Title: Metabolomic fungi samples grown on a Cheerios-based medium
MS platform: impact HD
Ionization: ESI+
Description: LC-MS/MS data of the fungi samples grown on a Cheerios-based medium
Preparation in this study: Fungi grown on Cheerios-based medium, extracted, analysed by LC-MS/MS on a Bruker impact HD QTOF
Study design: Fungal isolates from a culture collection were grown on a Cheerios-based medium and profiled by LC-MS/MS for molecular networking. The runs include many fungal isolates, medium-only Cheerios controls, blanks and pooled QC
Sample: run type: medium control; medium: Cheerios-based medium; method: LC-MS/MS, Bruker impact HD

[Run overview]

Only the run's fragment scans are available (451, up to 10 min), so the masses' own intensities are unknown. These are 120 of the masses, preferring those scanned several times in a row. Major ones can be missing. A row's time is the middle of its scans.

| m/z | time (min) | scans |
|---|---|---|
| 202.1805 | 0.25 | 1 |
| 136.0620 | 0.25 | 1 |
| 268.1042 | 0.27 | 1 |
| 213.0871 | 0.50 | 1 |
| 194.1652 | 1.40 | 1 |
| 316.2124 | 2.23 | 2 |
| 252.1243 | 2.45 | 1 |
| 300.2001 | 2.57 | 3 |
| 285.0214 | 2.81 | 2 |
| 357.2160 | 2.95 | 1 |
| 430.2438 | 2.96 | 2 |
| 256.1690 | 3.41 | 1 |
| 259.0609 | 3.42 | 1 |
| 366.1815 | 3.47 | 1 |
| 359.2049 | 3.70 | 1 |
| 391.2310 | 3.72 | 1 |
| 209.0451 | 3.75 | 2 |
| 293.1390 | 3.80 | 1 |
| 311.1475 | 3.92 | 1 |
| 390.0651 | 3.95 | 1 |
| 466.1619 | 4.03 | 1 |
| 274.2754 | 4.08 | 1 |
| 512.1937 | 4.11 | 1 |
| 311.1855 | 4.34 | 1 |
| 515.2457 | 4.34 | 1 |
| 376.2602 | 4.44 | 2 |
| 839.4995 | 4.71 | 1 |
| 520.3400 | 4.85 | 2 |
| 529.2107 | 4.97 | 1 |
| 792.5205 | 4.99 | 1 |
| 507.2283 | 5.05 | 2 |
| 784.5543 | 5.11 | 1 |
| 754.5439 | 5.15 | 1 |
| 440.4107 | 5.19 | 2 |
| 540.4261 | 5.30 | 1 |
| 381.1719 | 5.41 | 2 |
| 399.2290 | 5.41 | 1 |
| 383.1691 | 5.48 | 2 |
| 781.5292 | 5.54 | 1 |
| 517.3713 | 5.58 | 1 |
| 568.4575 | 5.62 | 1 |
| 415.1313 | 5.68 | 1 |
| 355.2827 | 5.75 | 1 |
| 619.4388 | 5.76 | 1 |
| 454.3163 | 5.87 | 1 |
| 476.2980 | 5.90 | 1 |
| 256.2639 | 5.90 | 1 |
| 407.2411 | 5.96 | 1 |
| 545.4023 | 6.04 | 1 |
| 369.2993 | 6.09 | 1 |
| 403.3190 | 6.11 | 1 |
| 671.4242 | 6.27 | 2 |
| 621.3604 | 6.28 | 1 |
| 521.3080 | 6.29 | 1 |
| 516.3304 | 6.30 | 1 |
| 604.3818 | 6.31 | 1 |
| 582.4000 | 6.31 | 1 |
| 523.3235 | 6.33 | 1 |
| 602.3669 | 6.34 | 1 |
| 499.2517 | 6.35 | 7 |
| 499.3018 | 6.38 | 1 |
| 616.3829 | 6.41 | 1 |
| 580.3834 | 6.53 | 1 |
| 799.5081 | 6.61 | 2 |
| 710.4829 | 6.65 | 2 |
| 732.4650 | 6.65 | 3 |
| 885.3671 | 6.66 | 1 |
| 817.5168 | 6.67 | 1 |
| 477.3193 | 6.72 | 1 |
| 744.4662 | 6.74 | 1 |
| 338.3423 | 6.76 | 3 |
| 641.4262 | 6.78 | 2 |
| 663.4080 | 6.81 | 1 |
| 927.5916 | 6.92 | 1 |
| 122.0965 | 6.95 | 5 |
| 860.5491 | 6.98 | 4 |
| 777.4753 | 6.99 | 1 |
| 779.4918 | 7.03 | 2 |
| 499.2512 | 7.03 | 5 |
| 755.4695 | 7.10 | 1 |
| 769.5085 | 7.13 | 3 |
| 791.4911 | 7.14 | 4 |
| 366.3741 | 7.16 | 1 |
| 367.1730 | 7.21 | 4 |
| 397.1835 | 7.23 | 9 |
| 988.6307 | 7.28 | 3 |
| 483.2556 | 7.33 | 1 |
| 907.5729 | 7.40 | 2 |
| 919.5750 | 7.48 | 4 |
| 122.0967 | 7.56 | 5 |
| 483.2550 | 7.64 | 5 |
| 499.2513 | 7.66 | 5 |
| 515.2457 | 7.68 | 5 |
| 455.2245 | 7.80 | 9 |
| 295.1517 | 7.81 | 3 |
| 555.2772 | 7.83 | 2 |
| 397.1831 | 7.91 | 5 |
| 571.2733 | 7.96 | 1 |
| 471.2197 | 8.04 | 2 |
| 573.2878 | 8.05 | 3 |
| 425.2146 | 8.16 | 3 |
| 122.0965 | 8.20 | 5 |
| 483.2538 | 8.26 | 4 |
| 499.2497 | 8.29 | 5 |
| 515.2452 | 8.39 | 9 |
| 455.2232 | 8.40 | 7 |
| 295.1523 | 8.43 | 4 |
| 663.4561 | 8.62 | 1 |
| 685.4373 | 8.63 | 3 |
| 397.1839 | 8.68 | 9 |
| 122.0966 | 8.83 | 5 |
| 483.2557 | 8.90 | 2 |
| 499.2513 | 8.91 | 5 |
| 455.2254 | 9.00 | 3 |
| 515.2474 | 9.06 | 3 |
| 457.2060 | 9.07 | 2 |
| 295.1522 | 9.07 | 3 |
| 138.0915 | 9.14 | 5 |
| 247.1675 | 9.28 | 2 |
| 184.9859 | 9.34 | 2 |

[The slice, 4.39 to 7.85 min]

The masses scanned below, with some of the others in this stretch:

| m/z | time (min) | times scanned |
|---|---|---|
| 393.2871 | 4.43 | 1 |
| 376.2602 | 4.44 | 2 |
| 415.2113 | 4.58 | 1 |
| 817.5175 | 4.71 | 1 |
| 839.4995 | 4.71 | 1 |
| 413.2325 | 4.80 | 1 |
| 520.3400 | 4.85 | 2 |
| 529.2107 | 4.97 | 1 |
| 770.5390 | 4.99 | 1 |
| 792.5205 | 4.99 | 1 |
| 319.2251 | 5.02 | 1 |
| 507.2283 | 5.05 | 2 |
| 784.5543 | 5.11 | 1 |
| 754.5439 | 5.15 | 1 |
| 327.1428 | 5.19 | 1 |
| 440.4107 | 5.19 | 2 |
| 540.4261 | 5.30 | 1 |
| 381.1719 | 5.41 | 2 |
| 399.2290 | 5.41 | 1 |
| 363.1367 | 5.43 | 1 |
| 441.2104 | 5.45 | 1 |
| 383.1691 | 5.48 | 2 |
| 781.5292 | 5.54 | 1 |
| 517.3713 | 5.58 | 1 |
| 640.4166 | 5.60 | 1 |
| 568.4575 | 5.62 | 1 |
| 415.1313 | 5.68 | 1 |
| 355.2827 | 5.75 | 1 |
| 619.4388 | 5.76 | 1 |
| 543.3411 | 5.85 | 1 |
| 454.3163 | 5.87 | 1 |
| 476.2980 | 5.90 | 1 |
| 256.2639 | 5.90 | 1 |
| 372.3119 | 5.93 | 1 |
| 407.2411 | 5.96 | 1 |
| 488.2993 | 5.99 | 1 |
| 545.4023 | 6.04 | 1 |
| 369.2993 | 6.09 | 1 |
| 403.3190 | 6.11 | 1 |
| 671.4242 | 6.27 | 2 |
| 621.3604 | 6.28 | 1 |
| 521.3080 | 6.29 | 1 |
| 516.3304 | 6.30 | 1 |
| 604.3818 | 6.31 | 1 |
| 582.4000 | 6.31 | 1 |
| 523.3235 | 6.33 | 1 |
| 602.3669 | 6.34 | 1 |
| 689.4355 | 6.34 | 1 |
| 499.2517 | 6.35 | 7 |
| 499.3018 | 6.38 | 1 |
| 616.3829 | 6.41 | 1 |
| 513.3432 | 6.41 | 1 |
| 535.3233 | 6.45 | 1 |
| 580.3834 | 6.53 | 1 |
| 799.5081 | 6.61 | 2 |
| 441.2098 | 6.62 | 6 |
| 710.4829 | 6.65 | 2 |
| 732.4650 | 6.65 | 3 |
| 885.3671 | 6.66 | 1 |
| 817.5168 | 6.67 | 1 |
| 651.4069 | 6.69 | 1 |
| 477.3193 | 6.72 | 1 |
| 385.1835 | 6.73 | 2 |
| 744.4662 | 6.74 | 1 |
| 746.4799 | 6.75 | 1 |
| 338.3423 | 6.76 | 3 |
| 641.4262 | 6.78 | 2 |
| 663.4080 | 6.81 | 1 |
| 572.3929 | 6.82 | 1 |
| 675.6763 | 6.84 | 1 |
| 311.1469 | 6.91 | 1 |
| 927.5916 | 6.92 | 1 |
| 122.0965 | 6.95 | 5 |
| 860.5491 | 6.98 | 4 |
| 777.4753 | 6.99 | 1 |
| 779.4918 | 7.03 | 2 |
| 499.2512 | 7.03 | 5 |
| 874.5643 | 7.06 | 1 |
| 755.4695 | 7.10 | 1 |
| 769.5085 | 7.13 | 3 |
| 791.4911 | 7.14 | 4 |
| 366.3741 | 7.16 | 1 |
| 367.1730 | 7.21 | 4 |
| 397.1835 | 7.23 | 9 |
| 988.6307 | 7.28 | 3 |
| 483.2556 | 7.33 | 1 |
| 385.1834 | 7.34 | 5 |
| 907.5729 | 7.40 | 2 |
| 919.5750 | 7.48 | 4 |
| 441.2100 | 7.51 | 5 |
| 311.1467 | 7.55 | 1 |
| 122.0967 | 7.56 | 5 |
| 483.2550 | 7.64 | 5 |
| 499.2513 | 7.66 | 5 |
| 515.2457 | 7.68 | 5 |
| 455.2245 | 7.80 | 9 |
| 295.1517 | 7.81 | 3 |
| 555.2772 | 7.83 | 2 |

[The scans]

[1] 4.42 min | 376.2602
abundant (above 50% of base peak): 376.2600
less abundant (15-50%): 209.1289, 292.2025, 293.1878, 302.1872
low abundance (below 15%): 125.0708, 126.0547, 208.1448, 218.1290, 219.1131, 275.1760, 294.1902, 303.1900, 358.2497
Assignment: Likely CC(C)(C)C(=O)Nc1cc(NC(=O)C(C)(C)C)cc(NC(=O)C(C)(C)C)c1 (C21H33N3O3, [M+H]+). Confidence 0.71. Likely class: Benzene and substituted derivatives.
Peaks: 376.2600 precursor; 358.2497 C21H32N3O2+ (loss of H2O); 302.1872 C17H24N3O2+ (loss of C4H10O); 293.1878 C16H25N2O3+ (loss of C5H9N); 292.2025 C16H26N3O2+ (loss of C5H8O); 275.1760 C16H23N2O2+ (loss of C5H11NO); 219.1131 C12H15N2O2+ (loss of C9H19NO); 218.1290 C12H16N3O+ (loss of C9H18O2); 209.1289 C11H17N2O2+ (loss of C10H17NO); 208.1448 C11H18N3O+ (loss of C10H16O2); 126.0547 C6H8NO2+; 125.0708 C6H9N2O+
Ranked candidates for C21H33N3O3 [M+H]+: 0.71 CC(C)(C)C(=O)Nc1cc(NC(=O)C(C)(C)C)cc(NC(=O)C(C)(C)C)c1; 0.29 not listed

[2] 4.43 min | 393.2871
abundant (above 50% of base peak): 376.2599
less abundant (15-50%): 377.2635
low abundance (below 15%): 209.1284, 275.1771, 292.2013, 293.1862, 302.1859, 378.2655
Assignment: Appears at about the same time as scan 1, and together they fit one molecule, C21H33N3O3, as [M+H]+ there and [M+NH4]+ here. Tentatively CC(C)(C)C(=O)Nc1cc(NC(=O)C(C)(C)C)cc(NC(=O)C(C)(C)C)c1 (C21H33N3O3, [M+NH4]+). Confidence 0.67. Likely class: Benzene and substituted derivatives.
Peaks: 376.2599 C21H34N3O3+ (loss of NH3); 293.1862 C16H25N2O3+ (loss of C5H12N2); 292.2013 C16H26N3O2+ (loss of C5H11NO); 209.1284 C11H17N2O2+ (loss of C10H20N2O)
Ranked candidates for C21H33N3O3 [M+NH4]+: 0.67 CC(C)(C)C(=O)Nc1cc(NC(=O)C(C)(C)C)cc(NC(=O)C(C)(C)C)c1; 0.05 N-[3,5-bis(2-methylbutanoylamino)phenyl]-2-methylbutanamide, CCC(C)C(=O)Nc1cc(NC(=O)C(C)CC)cc(NC(=O)C(C)CC)c1; 0.28 not listed

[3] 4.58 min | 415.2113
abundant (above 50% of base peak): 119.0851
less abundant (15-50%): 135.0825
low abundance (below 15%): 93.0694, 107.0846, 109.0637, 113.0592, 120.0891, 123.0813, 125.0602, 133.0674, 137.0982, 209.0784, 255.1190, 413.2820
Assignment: Best ion formula, uncertain: C24H31O6+. Confidence 0.89.
Peaks: 125.0602 C7H9O2+; 123.0813 C8H11O+; 119.0851 C9H11+; 113.0592 C6H9O2+; 109.0637 C7H9O+; 107.0846 C8H11+; 93.0694 C7H9+

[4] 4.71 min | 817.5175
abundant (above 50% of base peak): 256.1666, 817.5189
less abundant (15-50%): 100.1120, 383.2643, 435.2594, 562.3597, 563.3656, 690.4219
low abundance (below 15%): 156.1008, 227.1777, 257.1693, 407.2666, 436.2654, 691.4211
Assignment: Best ion formula, uncertain: C41H69N8O9+. Confidence 0.66.
Peaks: 817.5189 precursor; 256.1666 C12H22N3O3+; 227.1777 C12H23N2O2+; 100.1120 C6H14N+

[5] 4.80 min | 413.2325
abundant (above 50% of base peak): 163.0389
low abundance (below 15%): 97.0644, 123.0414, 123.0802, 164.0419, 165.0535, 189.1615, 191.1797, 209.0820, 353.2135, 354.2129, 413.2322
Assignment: [M+H-H2O]+ of C25H34O6; a weak lead is Stachybotrysin B, CC(=O)OC1CCC2(C)C(CCC(C)C23Cc2c(O)cc(CO)c(C=O)c2O3)C1(C)C or something close to it. Confidence 0.59.
Peaks: 413.2322 precursor; 353.2135 C23H29O3+ (loss of C2H4O2); 191.1797 C14H23+; 163.0389 C9H7O3+; 123.0802 C8H11O+; 97.0644 C6H9O+
Ranked candidates for C25H34O6 [M+H-H2O]+: 0.06 Stachybotrysin B, CC(=O)OC1CCC2(C)C(CCC(C)C23Cc2c(O)cc(CO)c(C=O)c2O3)C1(C)C; 0.05 Myrothecisin C, CC(=O)OC1CC=C2C(CCC(C)C2(C)Cc2c(O)cc(CO)c(C=O)c2O)C1(C)C; 0.89 not listed

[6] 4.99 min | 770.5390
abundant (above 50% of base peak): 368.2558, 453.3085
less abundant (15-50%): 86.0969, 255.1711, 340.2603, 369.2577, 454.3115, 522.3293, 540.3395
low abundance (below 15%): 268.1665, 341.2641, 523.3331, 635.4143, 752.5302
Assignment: [M+H]+ of C38H71N7O9; a weak lead is CCCCCCCC(=O)NCC(=O)NC(C)C(=O)NC(CC(C)C)C(=O)NC(C)(C)C(=O)NC(CO)C(=O)NC(C(=O)NC(CO)CC(C)C)C(C)CC or something close to it. Confidence 0.52.
Peaks: 752.5302 C38H70N7O8+ (loss of H2O); 340.2603 C18H34N3O3+; 268.1665 C13H22N3O3+; 255.1711 C13H23N2O3+; 86.0969 C5H12N+
Ranked candidates for C38H71N7O9 [M+H]+: 0.23 CCCCCCCC(=O)NCC(=O)NC(C)C(=O)NC(CC(C)C)C(=O)NC(C)(C)C(=O)NC(CO)C(=O)NC(C(=O)NC(CO)CC(C)C)C(C)CC; 0.77 not listed

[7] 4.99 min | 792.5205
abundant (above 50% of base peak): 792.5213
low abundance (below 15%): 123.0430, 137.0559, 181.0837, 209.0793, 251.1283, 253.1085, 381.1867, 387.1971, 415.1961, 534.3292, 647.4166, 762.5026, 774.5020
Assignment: Comes out with scan 6, and together they fit one molecule, C38H71N7O9, as [M+H]+ there and [M+Na]+ here. [M+Na]+ of C38H71N7O9; a weak lead is CCCCCCCC(=O)NCC(=O)NC(C)C(=O)NC(CC(C)C)C(=O)NC(C)(C)C(=O)NC(CO)C(=O)NC(C(=O)NC(CO)CC(C)C)C(C)CC or something close to it. This ion alone may not settle the call. Confidence 0.52.

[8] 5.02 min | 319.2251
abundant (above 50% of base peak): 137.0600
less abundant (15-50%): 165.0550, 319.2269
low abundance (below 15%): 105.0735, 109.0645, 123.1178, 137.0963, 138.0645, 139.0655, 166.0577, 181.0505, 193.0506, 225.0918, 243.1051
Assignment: Best ion formula, uncertain: C20H31O3+. Confidence 0.76.
Peaks: 319.2269 precursor; 165.0550 C9H9O3+ (loss of C11H22); 137.0963 C9H13O+ (loss of C11H18O2); 123.1178 C9H15+ (loss of C11H16O3); 109.0645 C7H9O+

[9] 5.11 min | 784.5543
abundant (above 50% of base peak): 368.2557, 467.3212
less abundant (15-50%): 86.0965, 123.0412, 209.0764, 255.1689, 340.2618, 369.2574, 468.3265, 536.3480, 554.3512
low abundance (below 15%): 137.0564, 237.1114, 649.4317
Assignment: [M+H]+ of C39H73N7O9; a weak lead is CCCCCCCC(=O)NCC(=O)NC(C)C(=O)NC(CC(C)C)C(=O)NC(C)(CC)C(=O)NC(CO)C(=O)NC(C(=O)NC(CO)CC(C)C)C(C)CC or something close to it. Confidence 0.52. Likely class: Polypeptides.
Peaks: 554.3512 C22H48N7O9+; 536.3480 C27H46N5O6+; 86.0965 C5H12N+
Ranked candidates for C39H73N7O9 [M+H]+: 0.26 CCCCCCCC(=O)NCC(=O)NC(C)C(=O)NC(CC(C)C)C(=O)NC(C)(CC)C(=O)NC(CO)C(=O)NC(C(=O)NC(CO)CC(C)C)C(C)CC; 0.74 not listed

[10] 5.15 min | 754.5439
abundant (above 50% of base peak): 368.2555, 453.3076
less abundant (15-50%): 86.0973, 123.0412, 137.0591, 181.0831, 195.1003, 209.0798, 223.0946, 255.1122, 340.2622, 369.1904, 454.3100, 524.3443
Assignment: Best ion formula, uncertain: C38H72N7O8+. Confidence 0.64.
Peaks: 86.0973 C5H12N+
Ranked candidates for C38H71N7O8 [M+H]+: 0.21 CCCCCCCC(=O)NCC(=O)NC(C)C(=O)NC(CC(C)C)C(=O)NC(C)(C)C(=O)NC(C)C(=O)NC(C(=O)NC(CO)CC(C)C)C(C)CC; 0.14 CCCCCCCC(=O)NCC(=O)NC(C)C(=O)NC(CC(C)C)C(=O)NC(C)(C)C(=O)NC(C)C(=O)NC(CC(C)C)C(=O)NC(CO)CC(C)C; 0.04 CCCCCCCC(=O)NCC(=O)NC(C)C(=O)NC(C(=O)NC(C)(CC)C(=O)NC(C)C(=O)NC(CC(C)C)C(=O)NC(CO)CC(C)C)C(C)C; 0.61 not listed

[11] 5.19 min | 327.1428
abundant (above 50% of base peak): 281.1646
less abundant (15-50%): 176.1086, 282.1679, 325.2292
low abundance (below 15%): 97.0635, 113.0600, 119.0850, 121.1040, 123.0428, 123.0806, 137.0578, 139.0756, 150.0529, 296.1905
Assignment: Best ion formula, uncertain: C14H24NaO7+. The call may need more than this one scan. Some main peaks are unassigned, so the spectrum may be mixed.

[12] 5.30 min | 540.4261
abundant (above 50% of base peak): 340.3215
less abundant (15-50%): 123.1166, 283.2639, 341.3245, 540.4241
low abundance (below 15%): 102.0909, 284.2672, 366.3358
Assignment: Ion C31H58NO6+, likely [M+H]+ of C31H57NO6; structure open. Confidence 0.80. Likely class: Fatty Acyls.
Peaks: 540.4241 precursor; 366.3358 C23H44NO2+ (loss of C8H14O4); 340.3215 C21H42NO2+; 283.2639 C18H35O2+; 123.1166 C9H15+; 102.0909 C5H12NO+
Ranked candidates for C31H57NO6 [M+H]+: 0.23 CCCCCCCCCCCCCCCC(=O)OCCN1C(C)(C)CC(OC(=O)CCC(=O)O)CC1(C)C (in silico); 0.77 not listed

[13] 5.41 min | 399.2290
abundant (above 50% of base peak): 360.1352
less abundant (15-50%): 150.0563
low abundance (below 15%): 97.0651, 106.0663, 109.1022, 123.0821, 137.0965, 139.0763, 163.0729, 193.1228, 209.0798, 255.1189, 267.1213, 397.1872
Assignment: Best ion formula, uncertain: C23H31N2O4+. This scan alone may not settle the call. Some main peaks are unassigned, so the spectrum may be mixed.

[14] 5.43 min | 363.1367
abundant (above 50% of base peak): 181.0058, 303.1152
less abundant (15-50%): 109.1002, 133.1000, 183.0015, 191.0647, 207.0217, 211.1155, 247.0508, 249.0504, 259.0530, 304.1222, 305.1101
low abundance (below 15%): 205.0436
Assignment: Precursor loses C2H4O2 to 303.1152.

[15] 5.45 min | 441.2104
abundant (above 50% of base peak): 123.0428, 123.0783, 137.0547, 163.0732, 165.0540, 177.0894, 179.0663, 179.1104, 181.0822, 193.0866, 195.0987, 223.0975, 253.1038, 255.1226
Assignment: Ion C20H34NaO9+, likely [M+Na]+ of C20H34O9; structure open. This scan alone may not settle the call. Confidence 0.73.
Peaks: 253.1038 C11H18NaO5+ (loss of C9H16O4); 223.0975 C12H15O4+; 193.0866 C11H13O3+; 177.0894 C9H14NaO2+; 165.0540 C9H9O3+; 163.0732 C8H12NaO2+; 123.0783 C6H12NaO+

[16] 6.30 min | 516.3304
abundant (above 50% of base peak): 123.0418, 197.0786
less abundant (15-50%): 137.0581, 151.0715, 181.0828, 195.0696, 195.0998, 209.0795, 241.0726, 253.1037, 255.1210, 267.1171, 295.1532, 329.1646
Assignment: Ion C28H47NNaO6+, likely [M+Na]+ of C28H47NO6; structure open. This scan alone may not settle the call. Confidence 0.84.
Peaks: 241.0726 C11H13O6+

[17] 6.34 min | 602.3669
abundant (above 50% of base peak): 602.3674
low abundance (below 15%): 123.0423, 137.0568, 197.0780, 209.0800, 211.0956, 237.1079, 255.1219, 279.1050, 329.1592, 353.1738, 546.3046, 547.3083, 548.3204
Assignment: Precursor loses C4H8 to 546.3046.

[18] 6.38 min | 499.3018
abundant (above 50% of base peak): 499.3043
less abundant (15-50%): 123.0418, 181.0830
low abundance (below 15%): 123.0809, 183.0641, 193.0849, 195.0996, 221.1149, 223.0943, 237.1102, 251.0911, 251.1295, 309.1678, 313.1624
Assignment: Best ion formula, uncertain: C28H44NaO6+. This ion alone may not settle the call. Confidence 0.67.
Peaks: 499.3043 precursor; 313.1624 C14H26NaO6+ (loss of C14H18); 251.1295 C14H19O4+; 223.0943 C10H16NaO4+; 221.1149 C11H18NaO3+; 183.0641 C7H12NaO4+; 123.0809 C8H11O+

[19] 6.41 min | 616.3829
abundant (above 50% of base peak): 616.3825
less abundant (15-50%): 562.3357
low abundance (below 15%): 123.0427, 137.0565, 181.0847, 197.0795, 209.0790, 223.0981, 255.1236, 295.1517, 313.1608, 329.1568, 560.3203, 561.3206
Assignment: Ranked ion formulas (unconfirmed): C33H55NNaO8+ 0.11. Precursor loses C4H8 to 560.3203.

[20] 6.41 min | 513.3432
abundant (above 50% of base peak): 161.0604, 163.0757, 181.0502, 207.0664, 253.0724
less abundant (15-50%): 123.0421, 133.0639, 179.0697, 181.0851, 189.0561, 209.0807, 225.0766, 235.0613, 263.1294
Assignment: Ion C28H49O8+, likely [M+H]+ of C28H48O8; structure open. This scan alone may not settle the call. Confidence 0.80.
Peaks: 263.1294 C15H19O4+; 253.0724 C12H13O6+; 235.0613 C12H11O5+; 225.0766 C11H13O5+; 207.0664 C11H11O4+; 189.0561 C11H9O3+; 181.0502 C9H9O4+; 179.0697 C10H11O3+; 163.0757 C10H11O2+; 161.0604 C10H9O2+; 133.0639 C9H9O+

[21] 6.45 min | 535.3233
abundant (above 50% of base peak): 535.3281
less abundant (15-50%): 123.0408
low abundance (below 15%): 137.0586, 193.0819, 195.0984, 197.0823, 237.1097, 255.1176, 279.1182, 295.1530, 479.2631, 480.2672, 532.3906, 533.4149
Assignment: Elutes with scan 20, and together they fit one molecule, C28H48O8, as [M+H]+ there and [M+Na]+ here. The ion is then C28H48NaO8+.
Peaks: 535.3281 precursor; 479.2631 C24H40NaO8+ (loss of C4H8)

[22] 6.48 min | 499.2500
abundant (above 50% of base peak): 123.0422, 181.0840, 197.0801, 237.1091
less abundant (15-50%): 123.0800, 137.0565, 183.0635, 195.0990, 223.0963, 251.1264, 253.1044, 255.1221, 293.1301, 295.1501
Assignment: No annotation.

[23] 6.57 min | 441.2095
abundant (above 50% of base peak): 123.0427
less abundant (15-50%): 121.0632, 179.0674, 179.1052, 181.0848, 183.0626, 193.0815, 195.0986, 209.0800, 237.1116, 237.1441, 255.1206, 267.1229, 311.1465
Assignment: Ion C20H34NaO9+, likely [M+Na]+ of C20H34O9; structure open. This scan alone may not settle the call. Confidence 0.80.
Peaks: 311.1465 C14H24NaO6+ (loss of C6H10O3); 183.0626 C7H12NaO4+; 179.1052 C9H16NaO2+; 179.0674 C8H12NaO3+; 121.0632 C6H10NaO+

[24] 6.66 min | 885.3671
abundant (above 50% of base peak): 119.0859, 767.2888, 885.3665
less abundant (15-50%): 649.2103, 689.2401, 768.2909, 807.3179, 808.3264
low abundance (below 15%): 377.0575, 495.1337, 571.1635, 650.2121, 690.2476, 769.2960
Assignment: Tentatively CC(C)(c1ccccc1)c1ccc(OP2(=O)OCC3(CO2)COP(=O)(Oc2ccc(C(C)(C)c4ccccc4)cc2C(C)(C)c2ccccc2)OC3)c(C(C)(C)c2ccccc2)c1 (C53H58O8P2, [M+H]+). Confidence 0.55.
Peaks: 885.3665 precursor; 807.3179 C47H53O8P2+ (loss of C6H6); 689.2401 C38H43O8P2+ (loss of C15H16); 119.0859 C9H11+
Ranked candidates for C53H58O8P2 [M+H]+: 0.55 CC(C)(c1ccccc1)c1ccc(OP2(=O)OCC3(CO2)COP(=O)(Oc2ccc(C(C)(C)c4ccccc4)cc2C(C)(C)c2ccccc2)OC3)c(C(C)(C)c2ccccc2)c1; 0.45 not listed

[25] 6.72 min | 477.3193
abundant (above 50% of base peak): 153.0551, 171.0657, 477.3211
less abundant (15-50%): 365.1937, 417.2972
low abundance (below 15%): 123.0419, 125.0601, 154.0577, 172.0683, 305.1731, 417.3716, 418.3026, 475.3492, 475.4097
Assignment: Ion C26H46NaO6+, likely [M+Na]+ of C26H46O6; structure open. Confidence 0.87.
Peaks: 477.3211 precursor; 417.2972 C24H42NaO4+ (loss of C2H4O2); 365.1937 C18H30NaO6+ (loss of C8H16); 305.1731 C16H26NaO4+ (loss of C10H20O2); 171.0657 C8H11O4+; 153.0551 C8H9O3+; 125.0601 C7H9O2+
Ranked candidates for C26H46O6 [M+Na]+: 0.06 CCCCC(CC)COC(=O)C1CCC(OC(C)=O)CC1C(=O)OCC(CC)CCCC (in silico); 0.04 CCCCC(CC)COC(=O)C1CC(OC(C)=O)CC(C(=O)OCC(CC)CCCC)C1 (in silico); 0.90 not listed

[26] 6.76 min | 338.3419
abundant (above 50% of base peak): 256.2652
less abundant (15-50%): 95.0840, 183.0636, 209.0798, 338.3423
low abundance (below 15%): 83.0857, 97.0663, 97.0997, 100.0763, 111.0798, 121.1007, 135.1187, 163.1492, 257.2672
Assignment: Ion C22H44NO+, likely [M+H]+ of C22H43NO; structure open. Confidence 0.76.
Peaks: 338.3423 precursor; 256.2652 C16H34NO+ (loss of C6H10); 163.1492 C12H19+; 121.1007 C9H13+; 111.0798 C7H11O+; 100.0763 C5H10NO+; 97.0663 C6H9O+; 83.0857 C6H11+
Ranked candidates for C22H43NO [M+H]+: 0.41 N-cyclohexylhexadecanamide, CCCCCCCCCCCCCCCC(=O)NC1CCCCC1; 0.59 not listed

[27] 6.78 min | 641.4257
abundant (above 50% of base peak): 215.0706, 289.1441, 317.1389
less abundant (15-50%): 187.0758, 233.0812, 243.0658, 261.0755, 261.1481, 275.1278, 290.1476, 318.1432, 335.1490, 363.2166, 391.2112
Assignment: Ion C35H61O10+, likely [M+H]+ of C35H60O10; structure open. This ion alone may not settle the call. Confidence 0.72.
Peaks: 363.2166 C21H31O5+; 335.1490 C18H23O6+; 317.1389 C18H21O5+; 289.1441 C17H21O4+; 275.1278 C16H19O4+; 261.1481 C16H21O3+; 261.0755 C14H13O5+; 243.0658 C14H11O4+; 233.0812 C13H13O4+; 215.0706 C13H11O3+; 187.0758 C12H11O2+

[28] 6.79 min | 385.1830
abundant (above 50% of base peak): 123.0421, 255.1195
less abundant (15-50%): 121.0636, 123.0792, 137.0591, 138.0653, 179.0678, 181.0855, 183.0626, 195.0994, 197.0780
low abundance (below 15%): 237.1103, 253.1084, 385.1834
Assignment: Best ion formula, uncertain: C17H30NaO8+. Confidence 0.60.
Peaks: 385.1834 precursor; 183.0626 C7H12NaO4+; 179.0678 C8H12NaO3+; 123.0792 C6H12NaO+; 121.0636 C6H10NaO+

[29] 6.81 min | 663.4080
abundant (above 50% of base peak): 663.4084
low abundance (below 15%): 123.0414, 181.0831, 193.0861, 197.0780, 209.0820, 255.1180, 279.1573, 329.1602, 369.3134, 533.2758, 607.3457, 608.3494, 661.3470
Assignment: Elutes with scan 27, and together they fit one molecule, C35H60O10, as [M+H]+ there and [M+Na]+ here. The ion is then C35H60NaO10+.
Peaks: 663.4084 precursor; 607.3457 C31H52NaO10+ (loss of C4H8); 533.2758 C27H42NaO9+ (loss of C8H18O); 279.1573 C14H24NaO4+; 193.0861 C11H13O3+

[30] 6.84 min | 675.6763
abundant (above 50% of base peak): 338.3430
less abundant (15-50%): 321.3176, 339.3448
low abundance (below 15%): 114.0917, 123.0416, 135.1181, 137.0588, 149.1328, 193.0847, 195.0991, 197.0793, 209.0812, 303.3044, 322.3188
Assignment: Appears at about the same time as scan 26, and the two masses fit one molecule, C22H43NO, as [M+H]+ there and [2M+H]+ here. So this ion is probably C44H87N2O2+.
Peaks: 338.3430 C22H44NO+; 321.3176 C22H41O+; 303.3044 C22H39+; 149.1328 C11H17+; 135.1181 C10H15+; 114.0917 C6H12NO+

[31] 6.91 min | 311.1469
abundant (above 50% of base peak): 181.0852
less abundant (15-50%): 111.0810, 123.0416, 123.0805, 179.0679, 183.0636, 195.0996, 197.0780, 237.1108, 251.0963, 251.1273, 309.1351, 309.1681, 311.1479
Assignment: Ion C14H24NaO6+, likely [M+Na]+ of C14H24O6; structure open. This scan alone may not settle the call. Confidence 0.81.
Peaks: 311.1479 precursor; 183.0636 C7H12NaO4+ (loss of C7H12O2); 179.0679 C8H12NaO3+ (loss of C6H12O3); 123.0805 C8H11O+ (loss of C6H13NaO5); 111.0810 C7H11O+

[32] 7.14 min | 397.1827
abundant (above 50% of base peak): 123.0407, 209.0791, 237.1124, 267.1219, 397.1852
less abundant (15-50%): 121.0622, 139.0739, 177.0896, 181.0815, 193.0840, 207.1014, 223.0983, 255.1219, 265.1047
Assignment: Ion C18H30NaO8+, likely [M+Na]+ of C18H30O8; structure open. Confidence 0.86.
Peaks: 397.1852 precursor; 265.1047 C12H18NaO5+ (loss of C6H12O3); 223.0983 C12H15O4+; 193.0840 C9H14NaO3+; 177.0896 C9H14NaO2+; 139.0739 C6H12NaO2+; 121.0622 C6H10NaO+

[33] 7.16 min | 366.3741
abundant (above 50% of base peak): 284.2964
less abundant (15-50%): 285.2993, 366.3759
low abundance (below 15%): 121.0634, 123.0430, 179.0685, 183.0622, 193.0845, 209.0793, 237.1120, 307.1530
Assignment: [M+H]+ of C24H47NO; probably N-cyclohexyloctadecanamide, CCCCCCCCCCCCCCCCCC(=O)NC1CCCCC1 or a near isomer. Confidence 0.72.
Peaks: 366.3759 precursor; 284.2964 C18H38NO+ (loss of C6H10)

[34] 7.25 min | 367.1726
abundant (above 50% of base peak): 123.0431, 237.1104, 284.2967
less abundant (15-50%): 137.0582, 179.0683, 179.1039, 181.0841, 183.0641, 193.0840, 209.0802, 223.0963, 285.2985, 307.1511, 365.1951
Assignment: Best ion formula, uncertain: C19H27O7+. This scan alone may not settle the call. Some main peaks are unassigned, so the spectrum may be mixed.

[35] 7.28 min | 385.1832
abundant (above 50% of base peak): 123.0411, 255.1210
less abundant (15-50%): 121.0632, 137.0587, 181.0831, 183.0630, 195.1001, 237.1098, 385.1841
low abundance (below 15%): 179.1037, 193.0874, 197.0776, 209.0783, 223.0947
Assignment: Best ion formula, uncertain: C17H30NaO8+. Confidence 0.60.
Peaks: 385.1841 precursor; 223.0947 C10H16NaO4+ (loss of C7H14O4); 193.0874 C11H13O3+; 183.0630 C7H12NaO4+; 179.1037 C9H16NaO2+; 121.0632 C6H10NaO+

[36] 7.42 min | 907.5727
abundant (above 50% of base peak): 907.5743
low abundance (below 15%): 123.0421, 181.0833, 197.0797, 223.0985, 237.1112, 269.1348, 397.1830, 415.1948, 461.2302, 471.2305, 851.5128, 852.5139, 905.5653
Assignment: Best ion formula, uncertain: C48H84NaO14+. Confidence 0.58.
Peaks: 907.5743 precursor; 851.5128 C44H76NaO14+ (loss of C4H8); 223.0985 C12H15O4+
Ranked candidates for C48H84O14 [M+Na]+: 0.32 Alborixin, CCC1OC(C2(C)CC(C)C(O)(C3(C)CCC(C(O)C4(O)OC(CC5(O)OC(C(C)C(O)CC6OC(C(C)C(=O)O)C(C)CC6C)CCC5C)C(C)CC4C)O3)O2)CCC1(C)O; 0.68 not listed

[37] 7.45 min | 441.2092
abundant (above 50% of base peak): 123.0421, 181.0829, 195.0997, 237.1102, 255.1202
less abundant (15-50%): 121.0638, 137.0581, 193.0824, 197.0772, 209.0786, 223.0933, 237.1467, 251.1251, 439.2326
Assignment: Ion C20H34NaO9+, likely [M+Na]+ of C20H34O9; structure open. This scan alone may not settle the call. Confidence 0.79.
Peaks: 251.1251 C12H20NaO4+ (loss of C8H14O5); 237.1467 C12H22NaO3+; 223.0933 C10H16NaO4+; 193.0824 C9H14NaO3+

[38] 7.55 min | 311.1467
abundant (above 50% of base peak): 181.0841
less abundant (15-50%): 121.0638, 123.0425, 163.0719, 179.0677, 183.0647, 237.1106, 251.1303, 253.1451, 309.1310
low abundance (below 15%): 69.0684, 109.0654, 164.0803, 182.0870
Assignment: Best ion formula, uncertain: C14H24NaO6+. The call may need more than this one scan. Confidence 0.66.
Peaks: 253.1451 C14H21O4+; 251.1303 C14H19O4+; 179.0677 C8H12NaO3+ (loss of C6H12O3); 109.0654 C7H9O+

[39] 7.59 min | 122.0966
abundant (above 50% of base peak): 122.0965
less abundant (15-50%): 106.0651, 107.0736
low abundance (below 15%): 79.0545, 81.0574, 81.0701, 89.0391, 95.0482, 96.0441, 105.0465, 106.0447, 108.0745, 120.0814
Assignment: Ion C8H12N+, likely [M+H]+ of C8H11N; structure open. Confidence 0.88.
Peaks: 122.0965 precursor; 106.0651 C7H8N+ (loss of CH4); 81.0701 C6H9+ (loss of C2H3N); 79.0545 C6H7+ (loss of C2H5N)
Ranked candidates for C8H11N [M+H]+: 0.21 2,4,6-Trimethylpyridine, Cc1cc(C)nc(C)c1; 0.04 3,5-Xylidine, Cc1cc(C)cc(N)c1; 0.03 2,3-Xylidine, Cc1cccc(N)c1C; 0.03 2,4-Dimethylaniline, Cc1ccc(N)c(C)c1; 0.69 not listed

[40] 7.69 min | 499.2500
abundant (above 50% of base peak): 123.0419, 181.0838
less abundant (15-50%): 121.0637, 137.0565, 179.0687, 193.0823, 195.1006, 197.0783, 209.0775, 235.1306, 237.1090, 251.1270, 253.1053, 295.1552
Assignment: Ranked ion formulas (unconfirmed): C23H40NaO10+ 0.11.

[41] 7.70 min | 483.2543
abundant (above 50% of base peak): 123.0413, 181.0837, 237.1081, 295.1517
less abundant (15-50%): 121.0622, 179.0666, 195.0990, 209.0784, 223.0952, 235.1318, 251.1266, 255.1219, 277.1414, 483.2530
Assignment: Best ion formula, uncertain: C23H40NaO9+. This scan alone may not settle the call. Confidence 0.63.
Peaks: 483.2530 precursor; 295.1517 C14H24NaO5+ (loss of C9H16O4); 277.1414 C14H22NaO4+; 121.0622 C6H10NaO+

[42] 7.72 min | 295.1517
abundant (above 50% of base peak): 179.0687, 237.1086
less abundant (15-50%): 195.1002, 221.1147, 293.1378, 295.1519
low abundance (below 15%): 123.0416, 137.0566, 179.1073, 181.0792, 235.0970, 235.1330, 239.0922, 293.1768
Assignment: Best ion formula, uncertain: C14H24NaO5+. Confidence 0.80.
Peaks: 295.1519 precursor; 221.1147 C11H18NaO3+ (loss of C3H6O2); 179.1073 C11H15O2+; 179.0687 C8H12NaO3+ (loss of C6H12O2)
Ranked candidates for C14H24O5 [M+Na]+: 0.16 1,2-bis[(4S)-2,2-dimethyl-1,3-dioxolan-4-yl]but-3-en-2-ol, C=CC(O)(CC1COC(C)(C)O1)C1COC(C)(C)O1; 0.84 not listed

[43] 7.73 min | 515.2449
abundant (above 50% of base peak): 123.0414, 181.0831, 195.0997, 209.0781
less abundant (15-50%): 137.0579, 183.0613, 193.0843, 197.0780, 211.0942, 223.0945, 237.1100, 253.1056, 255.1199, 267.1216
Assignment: Best ion formula, uncertain: C23H40NaO11+. This scan alone may not settle the call. Confidence 0.67.
Peaks: 223.0945 C10H16NaO4+; 211.0942 C9H16NaO4+; 193.0843 C9H14NaO3+

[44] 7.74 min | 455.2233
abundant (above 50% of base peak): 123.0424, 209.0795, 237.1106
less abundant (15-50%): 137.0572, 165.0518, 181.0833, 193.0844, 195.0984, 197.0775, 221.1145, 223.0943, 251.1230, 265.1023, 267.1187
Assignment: Best ion formula, uncertain: C21H36NaO9+. This scan alone may not settle the call. Confidence 0.72.
Peaks: 223.0943 C10H16NaO4+; 221.1145 C11H18NaO3+; 193.0844 C9H14NaO3+; 165.0518 C7H10NaO3+

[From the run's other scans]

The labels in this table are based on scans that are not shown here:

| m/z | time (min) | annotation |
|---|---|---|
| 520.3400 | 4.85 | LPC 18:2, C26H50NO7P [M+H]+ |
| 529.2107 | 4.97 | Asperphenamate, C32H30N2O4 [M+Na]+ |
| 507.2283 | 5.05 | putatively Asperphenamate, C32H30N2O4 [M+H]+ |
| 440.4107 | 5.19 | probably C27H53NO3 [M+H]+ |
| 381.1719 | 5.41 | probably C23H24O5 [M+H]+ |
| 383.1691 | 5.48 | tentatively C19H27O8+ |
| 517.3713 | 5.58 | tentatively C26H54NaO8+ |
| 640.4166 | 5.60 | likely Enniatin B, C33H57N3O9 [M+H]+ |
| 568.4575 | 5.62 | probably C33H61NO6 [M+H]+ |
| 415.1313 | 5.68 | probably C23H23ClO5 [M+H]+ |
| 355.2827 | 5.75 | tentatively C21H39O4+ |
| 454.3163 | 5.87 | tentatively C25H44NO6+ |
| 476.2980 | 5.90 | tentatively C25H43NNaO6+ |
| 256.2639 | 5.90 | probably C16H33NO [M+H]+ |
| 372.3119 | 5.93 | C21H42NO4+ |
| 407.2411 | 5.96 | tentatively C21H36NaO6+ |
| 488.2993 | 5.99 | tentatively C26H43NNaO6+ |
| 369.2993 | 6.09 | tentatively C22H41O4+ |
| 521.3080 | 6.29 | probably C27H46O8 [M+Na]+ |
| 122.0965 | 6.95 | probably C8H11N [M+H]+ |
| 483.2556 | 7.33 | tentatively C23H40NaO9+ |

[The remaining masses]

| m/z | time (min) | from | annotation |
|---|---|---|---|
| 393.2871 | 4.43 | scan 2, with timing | probably [M+NH4]+ of the molecule that gives 376.2602 (C21H33N3O3), usually a lab contaminant |
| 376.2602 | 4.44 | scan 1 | likely CC(C)(C)C(=O)Nc1cc(NC(=O)C(C)(C)C)cc(NC(=O)C(C)(C)C)c1, C21H33N3O3 [M+H]+, usually a lab contaminant |
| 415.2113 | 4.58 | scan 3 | tentatively C24H31O6+ |
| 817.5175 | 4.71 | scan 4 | tentatively C41H69N8O9+ |
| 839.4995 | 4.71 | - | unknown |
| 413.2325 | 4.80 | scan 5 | tentatively Stachybotrysin B or an isomer, C25H34O6 [M+H-H2O]+ |
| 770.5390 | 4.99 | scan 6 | tentatively CCCCCCCC(=O)NCC(=O)NC(C)C(=O)NC(CC(C)C)C(=O)NC(C)(C)C(=O)NC(CO)C(=O)NC(C(=O)NC(CO)CC(C)C)C(C)CC or an isomer, C38H71N7O9 [M+H]+ |
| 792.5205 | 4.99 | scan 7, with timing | probably [M+Na]+ of the molecule that gives 770.5390 (C38H71N7O9) |
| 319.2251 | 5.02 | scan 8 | tentatively C20H31O3+ |
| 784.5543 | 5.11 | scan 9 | tentatively CCCCCCCC(=O)NCC(=O)NC(C)C(=O)NC(CC(C)C)C(=O)NC(C)(CC)C(=O)NC(CO)C(=O)NC(C(=O)NC(CO)CC(C)C)C(C)CC or an isomer, C39H73N7O9 [M+H]+ |
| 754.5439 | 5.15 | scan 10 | tentatively C38H72N7O8+ |
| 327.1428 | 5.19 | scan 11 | tentatively C14H24NaO7+ (the spectrum may be mixed) |
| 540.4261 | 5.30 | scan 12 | probably C31H57NO6 [M+H]+ |
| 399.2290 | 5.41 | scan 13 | tentatively C23H31N2O4+ (the spectrum may be mixed) |
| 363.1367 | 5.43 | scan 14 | unknown |
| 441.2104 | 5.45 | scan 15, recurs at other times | probably C20H34O9 [M+Na]+ (perhaps background, or a peak's tail) |
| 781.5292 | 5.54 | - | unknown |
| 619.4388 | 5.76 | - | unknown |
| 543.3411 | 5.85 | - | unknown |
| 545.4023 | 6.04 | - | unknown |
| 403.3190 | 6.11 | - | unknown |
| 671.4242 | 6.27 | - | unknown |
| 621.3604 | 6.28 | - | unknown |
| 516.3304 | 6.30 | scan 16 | probably C28H47NO6 [M+Na]+ |
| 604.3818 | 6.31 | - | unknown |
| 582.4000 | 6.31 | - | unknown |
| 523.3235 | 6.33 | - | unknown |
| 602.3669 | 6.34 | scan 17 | unknown |
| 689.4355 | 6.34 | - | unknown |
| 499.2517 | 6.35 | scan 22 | unknown |
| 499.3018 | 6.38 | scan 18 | tentatively C28H44NaO6+ |
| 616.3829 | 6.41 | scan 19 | unknown |
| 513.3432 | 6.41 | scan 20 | probably C28H48O8 [M+H]+ |
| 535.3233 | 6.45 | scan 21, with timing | probably [M+Na]+ of the molecule that gives 513.3432 (C28H48O8) |
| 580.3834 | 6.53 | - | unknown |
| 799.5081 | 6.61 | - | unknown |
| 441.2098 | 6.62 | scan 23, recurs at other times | probably C20H34O9 [M+Na]+ (perhaps background, or a peak's tail) |
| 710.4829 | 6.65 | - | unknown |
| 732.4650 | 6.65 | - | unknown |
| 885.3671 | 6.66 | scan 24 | tentatively CC(C)(c1ccccc1)c1ccc(OP2(=O)OCC3(CO2)COP(=O)(Oc2ccc(C(C)(C)c4ccccc4)cc2C(C)(C)c2ccccc2)OC3)c(C(C)(C)c2ccccc2)c1, C53H58O8P2 [M+H]+, usually a lab contaminant |
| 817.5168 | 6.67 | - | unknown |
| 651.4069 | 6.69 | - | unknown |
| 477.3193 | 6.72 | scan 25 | probably C26H46O6 [M+Na]+ |
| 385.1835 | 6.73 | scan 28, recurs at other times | tentatively C17H30NaO8+ (perhaps background, or a peak's tail) |
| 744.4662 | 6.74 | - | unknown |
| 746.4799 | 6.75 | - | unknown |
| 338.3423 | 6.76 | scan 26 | probably C22H43NO [M+H]+ |
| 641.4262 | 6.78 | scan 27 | probably C35H60O10 [M+H]+ |
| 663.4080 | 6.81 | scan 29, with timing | probably [M+Na]+ of the molecule that gives 641.4262 (C35H60O10) |
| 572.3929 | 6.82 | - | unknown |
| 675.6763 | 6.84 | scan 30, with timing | probably [2M+H]+ of the molecule that gives 338.3423 (C22H43NO) |
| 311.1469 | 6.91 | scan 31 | probably C14H24O6 [M+Na]+ |
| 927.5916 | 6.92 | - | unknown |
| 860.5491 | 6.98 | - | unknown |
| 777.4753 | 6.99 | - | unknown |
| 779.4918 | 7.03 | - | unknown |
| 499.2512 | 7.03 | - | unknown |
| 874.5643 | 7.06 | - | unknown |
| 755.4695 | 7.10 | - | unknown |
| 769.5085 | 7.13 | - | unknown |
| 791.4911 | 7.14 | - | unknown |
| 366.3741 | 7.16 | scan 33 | likely N-cyclohexyloctadecanamide or an isomer, C24H47NO [M+H]+, usually a lab contaminant |
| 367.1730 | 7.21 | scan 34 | tentatively C19H27O7+ (the spectrum may be mixed) |
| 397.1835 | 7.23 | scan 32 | probably C18H30O8 [M+Na]+ |
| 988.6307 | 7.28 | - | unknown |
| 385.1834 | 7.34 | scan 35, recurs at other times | tentatively C17H30NaO8+ (perhaps background, or a peak's tail) |
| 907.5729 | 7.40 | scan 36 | tentatively C48H84NaO14+ |
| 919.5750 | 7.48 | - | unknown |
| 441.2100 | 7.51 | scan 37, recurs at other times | probably C20H34O9 [M+Na]+ (perhaps background, or a peak's tail) |
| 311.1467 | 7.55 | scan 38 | tentatively C14H24NaO6+ |
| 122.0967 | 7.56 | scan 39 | probably C8H11N [M+H]+ |
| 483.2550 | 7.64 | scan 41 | tentatively C23H40NaO9+ |
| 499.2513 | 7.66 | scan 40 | unknown |
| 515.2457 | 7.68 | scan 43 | tentatively C23H40NaO11+ |
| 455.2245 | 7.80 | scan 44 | tentatively C21H36NaO9+ |
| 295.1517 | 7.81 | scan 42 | tentatively C14H24NaO5+ |
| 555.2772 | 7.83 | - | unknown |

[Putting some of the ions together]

- At 4.44 min, 2 masses probably come from one molecule, likely CC(C)(C)C(=O)Nc1cc(NC(=O)C(C)(C)C)cc(NC(=O)C(C)(C)C)c1 (C21H33N3O3), usually a lab contaminant: 376.2602 [M+H]+ and 393.2871 [M+NH4]+.
- At 4.99 min, 2 masses probably come from one molecule, tentatively CCCCCCCC(=O)NCC(=O)NC(C)C(=O)NC(CC(C)C)C(=O)NC(C)(C)C(=O)NC(CO)C(=O)NC(C(=O)NC(CO)CC(C)C)C(C)CC or an isomer (C38H71N7O9): 770.5390 [M+H]+ and 792.5205 [M+Na]+.
- At 6.41 min, 2 masses probably come from one molecule, C28H48O8: 513.3432 [M+H]+ and 535.3233 [M+Na]+.
- At 6.76 min, 2 masses probably come from one molecule, C22H43NO: 338.3423 [M+H]+ and 675.6763 [2M+H]+.
- At 6.78 min, 2 masses probably come from one molecule, C35H60O10: 641.4262 [M+H]+ and 663.4080 [M+Na]+.